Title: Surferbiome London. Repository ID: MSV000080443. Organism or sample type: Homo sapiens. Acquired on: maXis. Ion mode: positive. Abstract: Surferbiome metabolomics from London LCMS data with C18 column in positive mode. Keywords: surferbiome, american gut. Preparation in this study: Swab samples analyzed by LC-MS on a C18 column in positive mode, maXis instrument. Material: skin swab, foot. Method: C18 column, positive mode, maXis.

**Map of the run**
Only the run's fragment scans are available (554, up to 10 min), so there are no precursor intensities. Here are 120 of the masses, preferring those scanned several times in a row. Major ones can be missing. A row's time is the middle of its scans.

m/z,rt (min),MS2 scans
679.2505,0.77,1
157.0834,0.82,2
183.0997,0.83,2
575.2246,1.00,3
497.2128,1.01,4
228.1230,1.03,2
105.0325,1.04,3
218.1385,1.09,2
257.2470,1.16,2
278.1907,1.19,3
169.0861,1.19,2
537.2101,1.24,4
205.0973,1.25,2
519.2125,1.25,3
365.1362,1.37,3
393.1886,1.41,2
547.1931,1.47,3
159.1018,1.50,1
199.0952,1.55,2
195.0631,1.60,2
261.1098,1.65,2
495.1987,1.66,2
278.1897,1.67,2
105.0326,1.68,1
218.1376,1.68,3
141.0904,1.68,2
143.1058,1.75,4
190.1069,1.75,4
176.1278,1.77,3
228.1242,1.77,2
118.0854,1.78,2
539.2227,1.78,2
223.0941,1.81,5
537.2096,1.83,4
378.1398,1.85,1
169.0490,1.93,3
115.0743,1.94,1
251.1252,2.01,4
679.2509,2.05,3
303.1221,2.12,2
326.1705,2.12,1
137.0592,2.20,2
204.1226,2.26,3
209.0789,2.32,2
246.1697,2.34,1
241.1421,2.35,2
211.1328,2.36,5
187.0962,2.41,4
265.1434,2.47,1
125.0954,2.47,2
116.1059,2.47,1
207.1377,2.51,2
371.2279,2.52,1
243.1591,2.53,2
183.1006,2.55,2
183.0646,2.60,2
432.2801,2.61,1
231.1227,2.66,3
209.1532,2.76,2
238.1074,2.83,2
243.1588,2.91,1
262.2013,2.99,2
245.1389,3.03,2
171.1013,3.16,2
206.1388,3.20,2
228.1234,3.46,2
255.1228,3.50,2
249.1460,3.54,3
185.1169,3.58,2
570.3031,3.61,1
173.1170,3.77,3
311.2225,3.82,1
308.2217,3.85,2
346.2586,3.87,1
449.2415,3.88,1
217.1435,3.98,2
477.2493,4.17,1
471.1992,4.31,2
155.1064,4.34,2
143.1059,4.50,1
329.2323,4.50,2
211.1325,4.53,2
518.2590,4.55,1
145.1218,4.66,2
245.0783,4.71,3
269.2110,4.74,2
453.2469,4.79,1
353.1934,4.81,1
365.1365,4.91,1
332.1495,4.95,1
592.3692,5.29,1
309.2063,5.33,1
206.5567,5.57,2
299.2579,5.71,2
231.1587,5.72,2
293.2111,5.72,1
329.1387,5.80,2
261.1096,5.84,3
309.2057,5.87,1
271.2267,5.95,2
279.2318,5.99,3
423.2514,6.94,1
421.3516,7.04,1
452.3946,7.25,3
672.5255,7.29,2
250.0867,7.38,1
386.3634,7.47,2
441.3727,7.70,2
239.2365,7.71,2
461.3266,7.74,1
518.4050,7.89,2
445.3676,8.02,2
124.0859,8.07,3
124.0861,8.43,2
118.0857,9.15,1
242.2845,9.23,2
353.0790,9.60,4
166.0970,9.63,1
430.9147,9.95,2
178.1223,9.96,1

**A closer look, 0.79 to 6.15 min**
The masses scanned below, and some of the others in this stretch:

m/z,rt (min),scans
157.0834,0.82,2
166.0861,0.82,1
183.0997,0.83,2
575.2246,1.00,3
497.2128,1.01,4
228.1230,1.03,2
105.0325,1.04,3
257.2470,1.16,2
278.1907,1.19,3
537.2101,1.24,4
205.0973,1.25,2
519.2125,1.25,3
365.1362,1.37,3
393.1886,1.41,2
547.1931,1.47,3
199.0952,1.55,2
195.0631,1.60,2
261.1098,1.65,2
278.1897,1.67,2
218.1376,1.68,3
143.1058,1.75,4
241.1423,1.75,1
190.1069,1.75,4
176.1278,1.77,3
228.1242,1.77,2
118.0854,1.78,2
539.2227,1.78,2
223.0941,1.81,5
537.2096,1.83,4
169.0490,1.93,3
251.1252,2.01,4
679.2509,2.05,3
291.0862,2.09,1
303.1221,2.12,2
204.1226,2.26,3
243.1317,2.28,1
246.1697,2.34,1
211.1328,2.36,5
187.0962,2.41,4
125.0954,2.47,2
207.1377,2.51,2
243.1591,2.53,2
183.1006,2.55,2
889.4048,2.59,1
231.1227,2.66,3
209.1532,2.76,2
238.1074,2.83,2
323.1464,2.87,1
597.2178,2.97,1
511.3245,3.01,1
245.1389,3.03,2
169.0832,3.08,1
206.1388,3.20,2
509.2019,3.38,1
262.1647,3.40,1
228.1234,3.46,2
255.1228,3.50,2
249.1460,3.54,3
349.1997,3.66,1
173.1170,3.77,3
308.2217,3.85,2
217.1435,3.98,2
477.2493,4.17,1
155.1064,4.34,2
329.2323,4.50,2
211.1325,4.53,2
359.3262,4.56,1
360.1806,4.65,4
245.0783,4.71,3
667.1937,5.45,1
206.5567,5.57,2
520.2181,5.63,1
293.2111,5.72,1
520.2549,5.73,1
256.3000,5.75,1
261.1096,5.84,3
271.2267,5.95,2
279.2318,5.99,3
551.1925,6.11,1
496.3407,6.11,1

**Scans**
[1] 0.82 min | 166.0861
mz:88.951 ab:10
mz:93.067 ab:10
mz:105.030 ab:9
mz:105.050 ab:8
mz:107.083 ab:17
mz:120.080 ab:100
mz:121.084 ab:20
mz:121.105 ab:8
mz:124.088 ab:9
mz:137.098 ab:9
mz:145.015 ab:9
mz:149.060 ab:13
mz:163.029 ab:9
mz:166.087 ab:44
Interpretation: Ion C9H12NO2+, likely [M+H]+ of C9H11NO2; structure open. (p = 0.90).
Fragment ions:
120.080: C8H10N+ (loss of CH2O2)
166.087: C9H12NO2+ (precursor)
Possible structures (probability):
Phenylalanine, NC(Cc1ccccc1)C(=O)O as [M+H]+ (11%)
Cinnamic acid, O=C(O)C=Cc1ccccc1 as [M+NH4]+ (4%)
other (85%)

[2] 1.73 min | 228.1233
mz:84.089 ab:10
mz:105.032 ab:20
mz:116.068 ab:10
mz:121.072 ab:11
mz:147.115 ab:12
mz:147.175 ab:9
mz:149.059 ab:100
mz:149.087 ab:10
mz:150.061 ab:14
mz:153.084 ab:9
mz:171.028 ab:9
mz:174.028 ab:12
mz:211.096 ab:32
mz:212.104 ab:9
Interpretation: The ion is C11H18NO4+. (p = 0.97).
Fragment ions:
149.059: C9H9O2+
211.096: C11H15O4+ (loss of NH3)

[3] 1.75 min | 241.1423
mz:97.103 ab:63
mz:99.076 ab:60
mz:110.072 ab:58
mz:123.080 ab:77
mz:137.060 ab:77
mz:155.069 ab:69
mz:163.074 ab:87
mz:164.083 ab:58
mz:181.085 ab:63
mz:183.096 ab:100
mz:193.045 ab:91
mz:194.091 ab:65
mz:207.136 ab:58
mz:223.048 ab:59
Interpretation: No formula scored well. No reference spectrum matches.

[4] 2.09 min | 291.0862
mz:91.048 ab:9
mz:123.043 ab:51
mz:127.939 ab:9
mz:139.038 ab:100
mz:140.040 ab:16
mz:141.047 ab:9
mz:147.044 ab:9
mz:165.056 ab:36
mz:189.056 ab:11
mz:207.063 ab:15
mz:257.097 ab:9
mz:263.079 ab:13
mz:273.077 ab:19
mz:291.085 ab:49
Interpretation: The ion is C15H15O6+. (p = 1.00).
Fragment ions:
123.043: C7H7O2+
139.038: C7H7O3+
147.044: C9H7O2+
207.063: C11H11O4+ (loss of C4H4O2)
291.085: C15H15O6+ (precursor)
Possible structures for C15H14O6 [M+H]+ (probability):
epicatechin, Oc1cc(O)c2c(c1)OC(c1ccc(O)c(O)c1)C(O)C2 (24%)
2-(2,3-dihydroxyphenyl)-3,4-dihydro-2H-chromene-3,5,7-triol, Oc1cc(O)c2c(c1)OC(c1cccc(O)c1O)C(O)C2 (5%)
3`,4,4`,5,7-Pentahydroxyflavan, Oc1cc(O)c2c(c1)OC(c1ccc(O)c(O)c1)CC2O (5%)
other (66%)

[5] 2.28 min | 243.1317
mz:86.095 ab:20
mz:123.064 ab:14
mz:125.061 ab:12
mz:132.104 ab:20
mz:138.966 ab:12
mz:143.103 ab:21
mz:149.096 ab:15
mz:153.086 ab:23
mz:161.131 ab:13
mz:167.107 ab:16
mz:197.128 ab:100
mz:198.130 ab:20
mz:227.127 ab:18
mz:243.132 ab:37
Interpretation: By mass alone: 86.095 C5H12N+. Possible markers: 86.095 (leucine or isoleucine immonium). No formula scored well. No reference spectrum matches.

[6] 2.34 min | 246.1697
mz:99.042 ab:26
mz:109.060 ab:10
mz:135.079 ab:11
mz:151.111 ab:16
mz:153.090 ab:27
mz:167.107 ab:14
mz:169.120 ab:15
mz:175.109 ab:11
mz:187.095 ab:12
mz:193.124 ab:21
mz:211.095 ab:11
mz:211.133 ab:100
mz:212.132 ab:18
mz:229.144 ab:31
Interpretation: The ion is C12H24NO4+. (p = 0.99).
Fragment ions:
135.079: C9H11O+
151.111: C10H15O+
153.090: C9H13O2+
167.107: C10H15O2+
187.095: C9H15O4+ (loss of C3H9N)
211.133: C12H19O3+ (loss of H2O + NH3)

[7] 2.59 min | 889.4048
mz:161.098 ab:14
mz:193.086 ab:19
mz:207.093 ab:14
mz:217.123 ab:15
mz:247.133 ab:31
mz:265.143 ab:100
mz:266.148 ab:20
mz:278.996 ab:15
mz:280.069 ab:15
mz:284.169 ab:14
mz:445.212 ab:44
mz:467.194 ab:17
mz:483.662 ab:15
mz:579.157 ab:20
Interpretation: Ion formula probably C42H65O20+. Another ion of the same compound would help confirm this. (p = 0.60).
Fragment ions:
193.086: C11H13O3+
217.123: C14H17O2+
247.133: C15H19O3+
265.143: C15H21O4+
278.996: C8H7O11+
445.212: C32H29O2+
467.194: C16H35O15+

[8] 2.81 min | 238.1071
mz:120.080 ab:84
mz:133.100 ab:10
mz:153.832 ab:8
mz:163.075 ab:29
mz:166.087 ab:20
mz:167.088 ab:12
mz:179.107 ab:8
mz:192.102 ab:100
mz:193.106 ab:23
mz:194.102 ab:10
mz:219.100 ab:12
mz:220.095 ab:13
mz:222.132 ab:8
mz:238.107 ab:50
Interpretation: [M+H]+ of C12H15NO4; probably N-lactoyl-phenylalanine, CC(O)C(=O)NC(Cc1ccccc1)C(=O)O or a near isomer. (p = 0.74).
Fragment ions:
120.080: C8H10N+
133.100: C10H13+
163.075: C10H11O2+ (loss of C2H5NO2)
179.107: C11H15O2+ (loss of CHNO2)
192.102: C11H14NO2+ (loss of CH2O2)
220.095: C12H14NO3+ (loss of H2O)
238.107: C12H16NO4+ (precursor)
Possible structures for C12H15NO4 [M+H]+ (probability):
N-lactoyl-phenylalanine, CC(O)C(=O)NC(Cc1ccccc1)C(=O)O (43%)
other (57%)

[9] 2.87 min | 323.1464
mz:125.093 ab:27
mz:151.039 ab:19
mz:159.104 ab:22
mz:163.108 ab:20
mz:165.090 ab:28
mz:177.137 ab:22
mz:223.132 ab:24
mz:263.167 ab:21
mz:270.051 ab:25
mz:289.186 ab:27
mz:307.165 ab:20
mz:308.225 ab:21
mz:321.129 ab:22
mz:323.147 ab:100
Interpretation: Ion formula probably C15H24NaO6+.

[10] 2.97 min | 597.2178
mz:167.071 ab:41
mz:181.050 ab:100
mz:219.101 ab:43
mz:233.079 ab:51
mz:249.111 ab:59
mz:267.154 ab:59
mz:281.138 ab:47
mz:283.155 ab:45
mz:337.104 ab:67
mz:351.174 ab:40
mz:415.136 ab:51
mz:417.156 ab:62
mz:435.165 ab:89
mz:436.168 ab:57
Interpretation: Mass differences fit C6H10O5 to 435.165. Candidate ion formulas, none certain: C22H38N4O13P+ 0.10. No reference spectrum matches.

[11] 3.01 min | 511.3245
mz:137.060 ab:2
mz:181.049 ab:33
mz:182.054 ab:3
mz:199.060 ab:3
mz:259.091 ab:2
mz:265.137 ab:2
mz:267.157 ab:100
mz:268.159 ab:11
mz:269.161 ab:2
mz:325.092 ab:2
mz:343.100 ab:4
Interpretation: The ion is C26H48NaO8+. (p = 0.98).
Fragment ions:
181.049: C9H9O4+

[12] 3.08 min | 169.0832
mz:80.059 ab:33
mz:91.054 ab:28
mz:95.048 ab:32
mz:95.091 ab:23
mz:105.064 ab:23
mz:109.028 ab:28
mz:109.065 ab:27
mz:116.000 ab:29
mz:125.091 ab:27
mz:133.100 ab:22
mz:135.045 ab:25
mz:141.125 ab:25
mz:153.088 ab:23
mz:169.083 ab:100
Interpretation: By mass alone: 109.028 C6H5O2+. No formula scored well. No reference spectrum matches.

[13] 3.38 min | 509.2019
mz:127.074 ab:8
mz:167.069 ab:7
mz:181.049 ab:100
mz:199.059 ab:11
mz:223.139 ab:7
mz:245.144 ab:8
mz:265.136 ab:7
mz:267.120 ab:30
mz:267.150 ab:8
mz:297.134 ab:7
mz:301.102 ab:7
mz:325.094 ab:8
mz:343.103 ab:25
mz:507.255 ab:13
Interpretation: Ion C25H33O11+, likely [M+H]+ of C25H32O11; structure open. (p = 0.90). Class: Tannins. This scan alone may not settle the call.
Fragment ions:
167.069: C9H11O3+
181.049: C9H9O4+
199.059: C9H11O5+
267.120: C14H19O5+
343.103: C15H19O9+

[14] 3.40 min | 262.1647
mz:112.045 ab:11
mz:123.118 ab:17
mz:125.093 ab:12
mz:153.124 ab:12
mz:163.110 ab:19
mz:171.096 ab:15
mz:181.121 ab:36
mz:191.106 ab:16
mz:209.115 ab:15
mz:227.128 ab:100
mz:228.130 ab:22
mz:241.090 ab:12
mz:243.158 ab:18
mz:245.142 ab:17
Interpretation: The ion is C12H24NO5+. (p = 0.97).
Fragment ions:
163.110: C11H15O+
181.121: C11H17O2+
191.106: C12H15O2+
227.128: C12H19O4+ (loss of H2O + NH3)

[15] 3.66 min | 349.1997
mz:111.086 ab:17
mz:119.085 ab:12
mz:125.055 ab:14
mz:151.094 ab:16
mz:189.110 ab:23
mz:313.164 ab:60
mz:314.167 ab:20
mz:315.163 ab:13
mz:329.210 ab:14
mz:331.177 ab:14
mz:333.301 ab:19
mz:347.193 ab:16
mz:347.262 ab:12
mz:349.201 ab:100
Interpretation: By mass alone: 119.085 C9H11+. No formula scored well. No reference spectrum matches.

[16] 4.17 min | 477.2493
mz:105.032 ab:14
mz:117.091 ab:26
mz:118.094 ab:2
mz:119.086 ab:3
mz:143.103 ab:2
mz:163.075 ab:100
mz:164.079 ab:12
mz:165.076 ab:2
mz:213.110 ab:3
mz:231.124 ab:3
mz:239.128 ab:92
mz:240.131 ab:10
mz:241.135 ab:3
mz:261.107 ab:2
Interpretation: Ion C26H37O8+, likely [2M+H]+ of C13H18O4; structure open. Another ion of the same compound would help confirm this. (p = 0.90).
Fragment ions:
105.032: C7H5O+
117.091: C6H13O2+
163.075: C10H11O2+

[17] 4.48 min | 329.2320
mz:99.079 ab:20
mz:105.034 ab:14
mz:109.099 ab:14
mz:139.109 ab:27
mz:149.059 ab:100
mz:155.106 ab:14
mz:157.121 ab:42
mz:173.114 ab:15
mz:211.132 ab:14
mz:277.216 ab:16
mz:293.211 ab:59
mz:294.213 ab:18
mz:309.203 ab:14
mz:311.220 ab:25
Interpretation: The ion is C18H33O5+. (p = 0.98).
Fragment ions:
105.034: C7H5O+
149.059: C9H9O2+
155.106: C9H15O2+
157.121: C9H17O2+
211.132: C12H19O3+
293.211: C18H29O3+ (loss of 2 H2O)
311.220: C18H31O4+ (loss of H2O)

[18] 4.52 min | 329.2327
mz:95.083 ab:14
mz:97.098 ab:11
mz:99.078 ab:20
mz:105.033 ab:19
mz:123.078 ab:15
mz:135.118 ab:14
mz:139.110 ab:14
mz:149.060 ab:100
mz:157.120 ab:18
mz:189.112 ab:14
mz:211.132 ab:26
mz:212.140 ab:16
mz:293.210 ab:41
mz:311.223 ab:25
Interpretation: The ion is C18H33O5+. (p = 0.91).
Fragment ions:
105.033: C7H5O+
139.110: C9H15O+
149.060: C9H9O2+
189.112: C9H17O4+
211.132: C12H19O3+
293.210: C18H29O3+ (loss of 2 H2O)

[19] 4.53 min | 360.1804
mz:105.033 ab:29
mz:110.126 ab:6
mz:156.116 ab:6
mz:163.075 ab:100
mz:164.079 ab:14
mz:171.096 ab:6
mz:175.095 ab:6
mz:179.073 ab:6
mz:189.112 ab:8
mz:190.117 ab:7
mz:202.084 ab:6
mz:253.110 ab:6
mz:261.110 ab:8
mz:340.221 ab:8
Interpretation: The ion is C20H26NO5+. (p = 0.93).
Fragment ions:
105.033: C7H5O+
163.075: C10H11O2+
175.095: C8H15O4+
189.112: C9H17O4+
261.110: C15H17O4+ (loss of C5H9NO)

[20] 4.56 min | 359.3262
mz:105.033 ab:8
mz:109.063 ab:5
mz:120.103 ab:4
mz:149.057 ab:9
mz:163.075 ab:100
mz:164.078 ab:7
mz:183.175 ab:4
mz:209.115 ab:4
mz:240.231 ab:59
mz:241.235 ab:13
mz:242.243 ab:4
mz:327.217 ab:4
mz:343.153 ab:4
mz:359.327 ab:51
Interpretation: Candidate ion formulas, none certain: C20H43N2O3+ 0.14. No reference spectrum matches.

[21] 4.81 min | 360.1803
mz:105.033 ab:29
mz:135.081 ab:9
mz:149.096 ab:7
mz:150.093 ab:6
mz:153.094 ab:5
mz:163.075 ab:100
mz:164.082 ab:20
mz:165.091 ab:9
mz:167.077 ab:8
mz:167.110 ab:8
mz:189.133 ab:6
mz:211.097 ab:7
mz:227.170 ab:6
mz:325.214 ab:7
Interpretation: The ion is C20H26NO5+. (p = 0.92).
Fragment ions:
105.033: C7H5O+
135.081: C9H11O+
149.096: C10H13O+
163.075: C10H11O2+
164.082: C10H12O2+•
165.091: C10H13O2+

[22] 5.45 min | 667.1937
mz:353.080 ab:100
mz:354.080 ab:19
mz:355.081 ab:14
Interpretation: Candidate ion formulas, none certain: C24H35N4O18+ 0.09. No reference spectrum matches.

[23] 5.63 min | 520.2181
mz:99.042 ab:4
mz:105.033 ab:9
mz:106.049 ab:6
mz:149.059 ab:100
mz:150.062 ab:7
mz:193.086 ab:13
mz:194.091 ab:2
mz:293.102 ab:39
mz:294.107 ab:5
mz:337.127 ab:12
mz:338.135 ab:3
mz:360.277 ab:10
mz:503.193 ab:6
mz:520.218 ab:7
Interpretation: Ion C26H34NO10+, likely [M+NH4]+ of C26H30O10; structure open. (p = 0.92). Class: Benzene and substituted derivatives.
Fragment ions:
105.033: C7H5O+
149.059: C9H9O2+
193.086: C11H13O3+
293.102: C15H17O6+
337.127: C17H21O7+
520.218: C26H34NO10+ (precursor)
Possible structures for C26H30O10 [M+NH4]+ (probability):
O=C(CCC(=O)OCCOCCOC(=O)c1ccccc1)OCCOCCOC(=O)c1ccccc1 (in silico) (23%)
other (77%)

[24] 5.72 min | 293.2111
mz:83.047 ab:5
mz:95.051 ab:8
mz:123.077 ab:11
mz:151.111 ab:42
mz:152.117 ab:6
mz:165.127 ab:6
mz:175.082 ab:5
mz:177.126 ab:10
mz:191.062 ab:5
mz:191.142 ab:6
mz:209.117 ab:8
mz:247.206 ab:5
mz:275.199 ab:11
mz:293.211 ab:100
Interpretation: The ion is C18H29O3+. (p = 0.97).
Fragment ions:
151.111: C10H15O+
165.127: C11H17O+
177.126: C12H17O+
191.142: C13H19O+
209.117: C12H17O3+ (loss of C6H12)
275.199: C18H27O2+ (loss of H2O)
293.211: C18H29O3+ (precursor)

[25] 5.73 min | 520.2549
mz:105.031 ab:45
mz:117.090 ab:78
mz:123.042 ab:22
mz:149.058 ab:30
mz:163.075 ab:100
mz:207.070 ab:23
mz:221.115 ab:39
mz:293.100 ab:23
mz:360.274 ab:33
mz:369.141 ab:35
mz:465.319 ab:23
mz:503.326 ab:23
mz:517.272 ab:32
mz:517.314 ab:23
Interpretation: Ion formula probably C27H38NO9+. Another ion of the same compound would help confirm this.

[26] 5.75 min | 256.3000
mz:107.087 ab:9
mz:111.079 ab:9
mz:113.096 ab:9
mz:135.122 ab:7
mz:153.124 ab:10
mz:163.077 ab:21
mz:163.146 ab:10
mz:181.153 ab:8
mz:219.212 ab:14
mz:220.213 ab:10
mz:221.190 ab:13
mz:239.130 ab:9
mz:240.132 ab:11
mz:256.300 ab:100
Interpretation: No formula scored well. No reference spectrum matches.

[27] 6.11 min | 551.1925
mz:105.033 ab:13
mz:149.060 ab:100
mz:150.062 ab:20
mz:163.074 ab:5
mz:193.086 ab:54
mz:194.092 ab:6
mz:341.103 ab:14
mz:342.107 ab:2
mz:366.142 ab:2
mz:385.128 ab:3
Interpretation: Ion C30H31O10+, likely [M+H]+ of C30H30O10; structure open. (p = 0.97).
Fragment ions:
105.033: C7H5O+
149.060: C9H9O2+
193.086: C11H13O3+
Possible structures for C30H30O10 [M+H]+ (probability):
O=C(OCCOCCOC(=O)c1ccccc1C(=O)OCCOCCOC(=O)c1ccccc1)c1ccccc1 (in silico) (22%)
other (78%)

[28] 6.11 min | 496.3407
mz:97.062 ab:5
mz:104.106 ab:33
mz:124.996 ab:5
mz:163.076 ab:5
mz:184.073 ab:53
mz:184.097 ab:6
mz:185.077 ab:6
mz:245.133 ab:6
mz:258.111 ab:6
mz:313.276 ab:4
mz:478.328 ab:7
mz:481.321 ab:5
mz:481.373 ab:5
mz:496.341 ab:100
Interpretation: Fragments are those of a lysophosphatidylcholine. Mass fits LPC 16:0, C24H50NO7P, as [M+H]+. Branching and the place of the chain on the backbone are not determined.
Fragment ions:
104.106: C5H14NO+
184.073: C5H15NO4P+
184.097: C9H14NO3+
478.328: C24H49NO6P+ (loss of H2O)
496.341: C24H51NO7P+ (precursor)

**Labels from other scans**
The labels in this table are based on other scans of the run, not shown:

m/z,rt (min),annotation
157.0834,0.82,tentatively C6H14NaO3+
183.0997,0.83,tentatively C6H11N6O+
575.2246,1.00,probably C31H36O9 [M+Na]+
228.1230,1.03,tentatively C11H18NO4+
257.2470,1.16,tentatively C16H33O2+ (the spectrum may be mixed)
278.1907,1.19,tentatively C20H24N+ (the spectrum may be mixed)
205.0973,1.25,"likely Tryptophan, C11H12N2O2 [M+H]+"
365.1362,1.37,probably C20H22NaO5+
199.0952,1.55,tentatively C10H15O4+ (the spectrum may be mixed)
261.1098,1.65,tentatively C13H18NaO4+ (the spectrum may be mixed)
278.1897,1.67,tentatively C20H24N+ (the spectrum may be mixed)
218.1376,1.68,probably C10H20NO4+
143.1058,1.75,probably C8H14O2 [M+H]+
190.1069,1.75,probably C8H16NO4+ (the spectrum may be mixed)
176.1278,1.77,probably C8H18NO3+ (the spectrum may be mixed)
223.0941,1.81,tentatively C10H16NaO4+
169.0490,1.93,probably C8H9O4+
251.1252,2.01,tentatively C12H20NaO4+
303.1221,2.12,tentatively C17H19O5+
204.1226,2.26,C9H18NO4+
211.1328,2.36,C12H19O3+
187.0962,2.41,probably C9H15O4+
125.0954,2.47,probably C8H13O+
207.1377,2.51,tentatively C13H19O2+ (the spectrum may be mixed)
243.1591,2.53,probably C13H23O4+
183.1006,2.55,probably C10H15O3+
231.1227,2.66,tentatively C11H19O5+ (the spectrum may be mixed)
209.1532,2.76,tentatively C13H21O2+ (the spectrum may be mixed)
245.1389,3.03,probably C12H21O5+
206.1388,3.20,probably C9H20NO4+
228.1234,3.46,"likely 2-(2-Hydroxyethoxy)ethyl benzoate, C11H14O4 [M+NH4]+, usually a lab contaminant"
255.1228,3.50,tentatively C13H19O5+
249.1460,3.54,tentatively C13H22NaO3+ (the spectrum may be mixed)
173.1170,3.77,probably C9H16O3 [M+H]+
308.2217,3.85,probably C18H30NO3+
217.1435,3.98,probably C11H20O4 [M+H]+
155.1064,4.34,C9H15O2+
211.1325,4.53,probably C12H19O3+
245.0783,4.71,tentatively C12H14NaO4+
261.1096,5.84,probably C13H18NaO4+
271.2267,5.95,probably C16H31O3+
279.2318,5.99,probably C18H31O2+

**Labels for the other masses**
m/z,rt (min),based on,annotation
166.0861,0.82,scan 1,probably C9H11NO2 [M+H]+
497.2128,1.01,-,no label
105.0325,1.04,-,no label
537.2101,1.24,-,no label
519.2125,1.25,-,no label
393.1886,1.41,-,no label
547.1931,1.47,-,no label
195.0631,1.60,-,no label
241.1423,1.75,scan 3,no label
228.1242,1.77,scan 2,C11H18NO4+
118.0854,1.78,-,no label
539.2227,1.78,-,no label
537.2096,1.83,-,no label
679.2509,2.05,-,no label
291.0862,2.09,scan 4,C15H15O6+
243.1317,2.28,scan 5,no label
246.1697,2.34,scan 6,C12H24NO4+
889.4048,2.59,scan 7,tentatively C42H65O20+
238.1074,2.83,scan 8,"likely N-lactoyl-phenylalanine or an isomer, C12H15NO4 [M+H]+"
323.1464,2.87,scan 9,tentatively C15H24NaO6+
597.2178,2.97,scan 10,no label
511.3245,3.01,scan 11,C26H48NaO8+
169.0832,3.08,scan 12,no label
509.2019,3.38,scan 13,probably C25H32O11 [M+H]+
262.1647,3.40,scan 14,C12H24NO5+
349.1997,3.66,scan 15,no label
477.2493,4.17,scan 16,probably C13H18O4 [2M+H]+
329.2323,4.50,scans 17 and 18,C18H33O5+
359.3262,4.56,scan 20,no label
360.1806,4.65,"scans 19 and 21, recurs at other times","C20H26NO5+ (perhaps background, or a peak's tail)"
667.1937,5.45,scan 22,no label
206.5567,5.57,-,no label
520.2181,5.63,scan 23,probably C26H30O10 [M+NH4]+
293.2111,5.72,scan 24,C18H29O3+
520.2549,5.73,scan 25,tentatively C27H38NO9+
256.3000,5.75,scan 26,no label
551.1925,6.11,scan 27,probably C30H30O10 [M+H]+
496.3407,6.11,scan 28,"LPC 16:0, C24H50NO7P [M+H]+"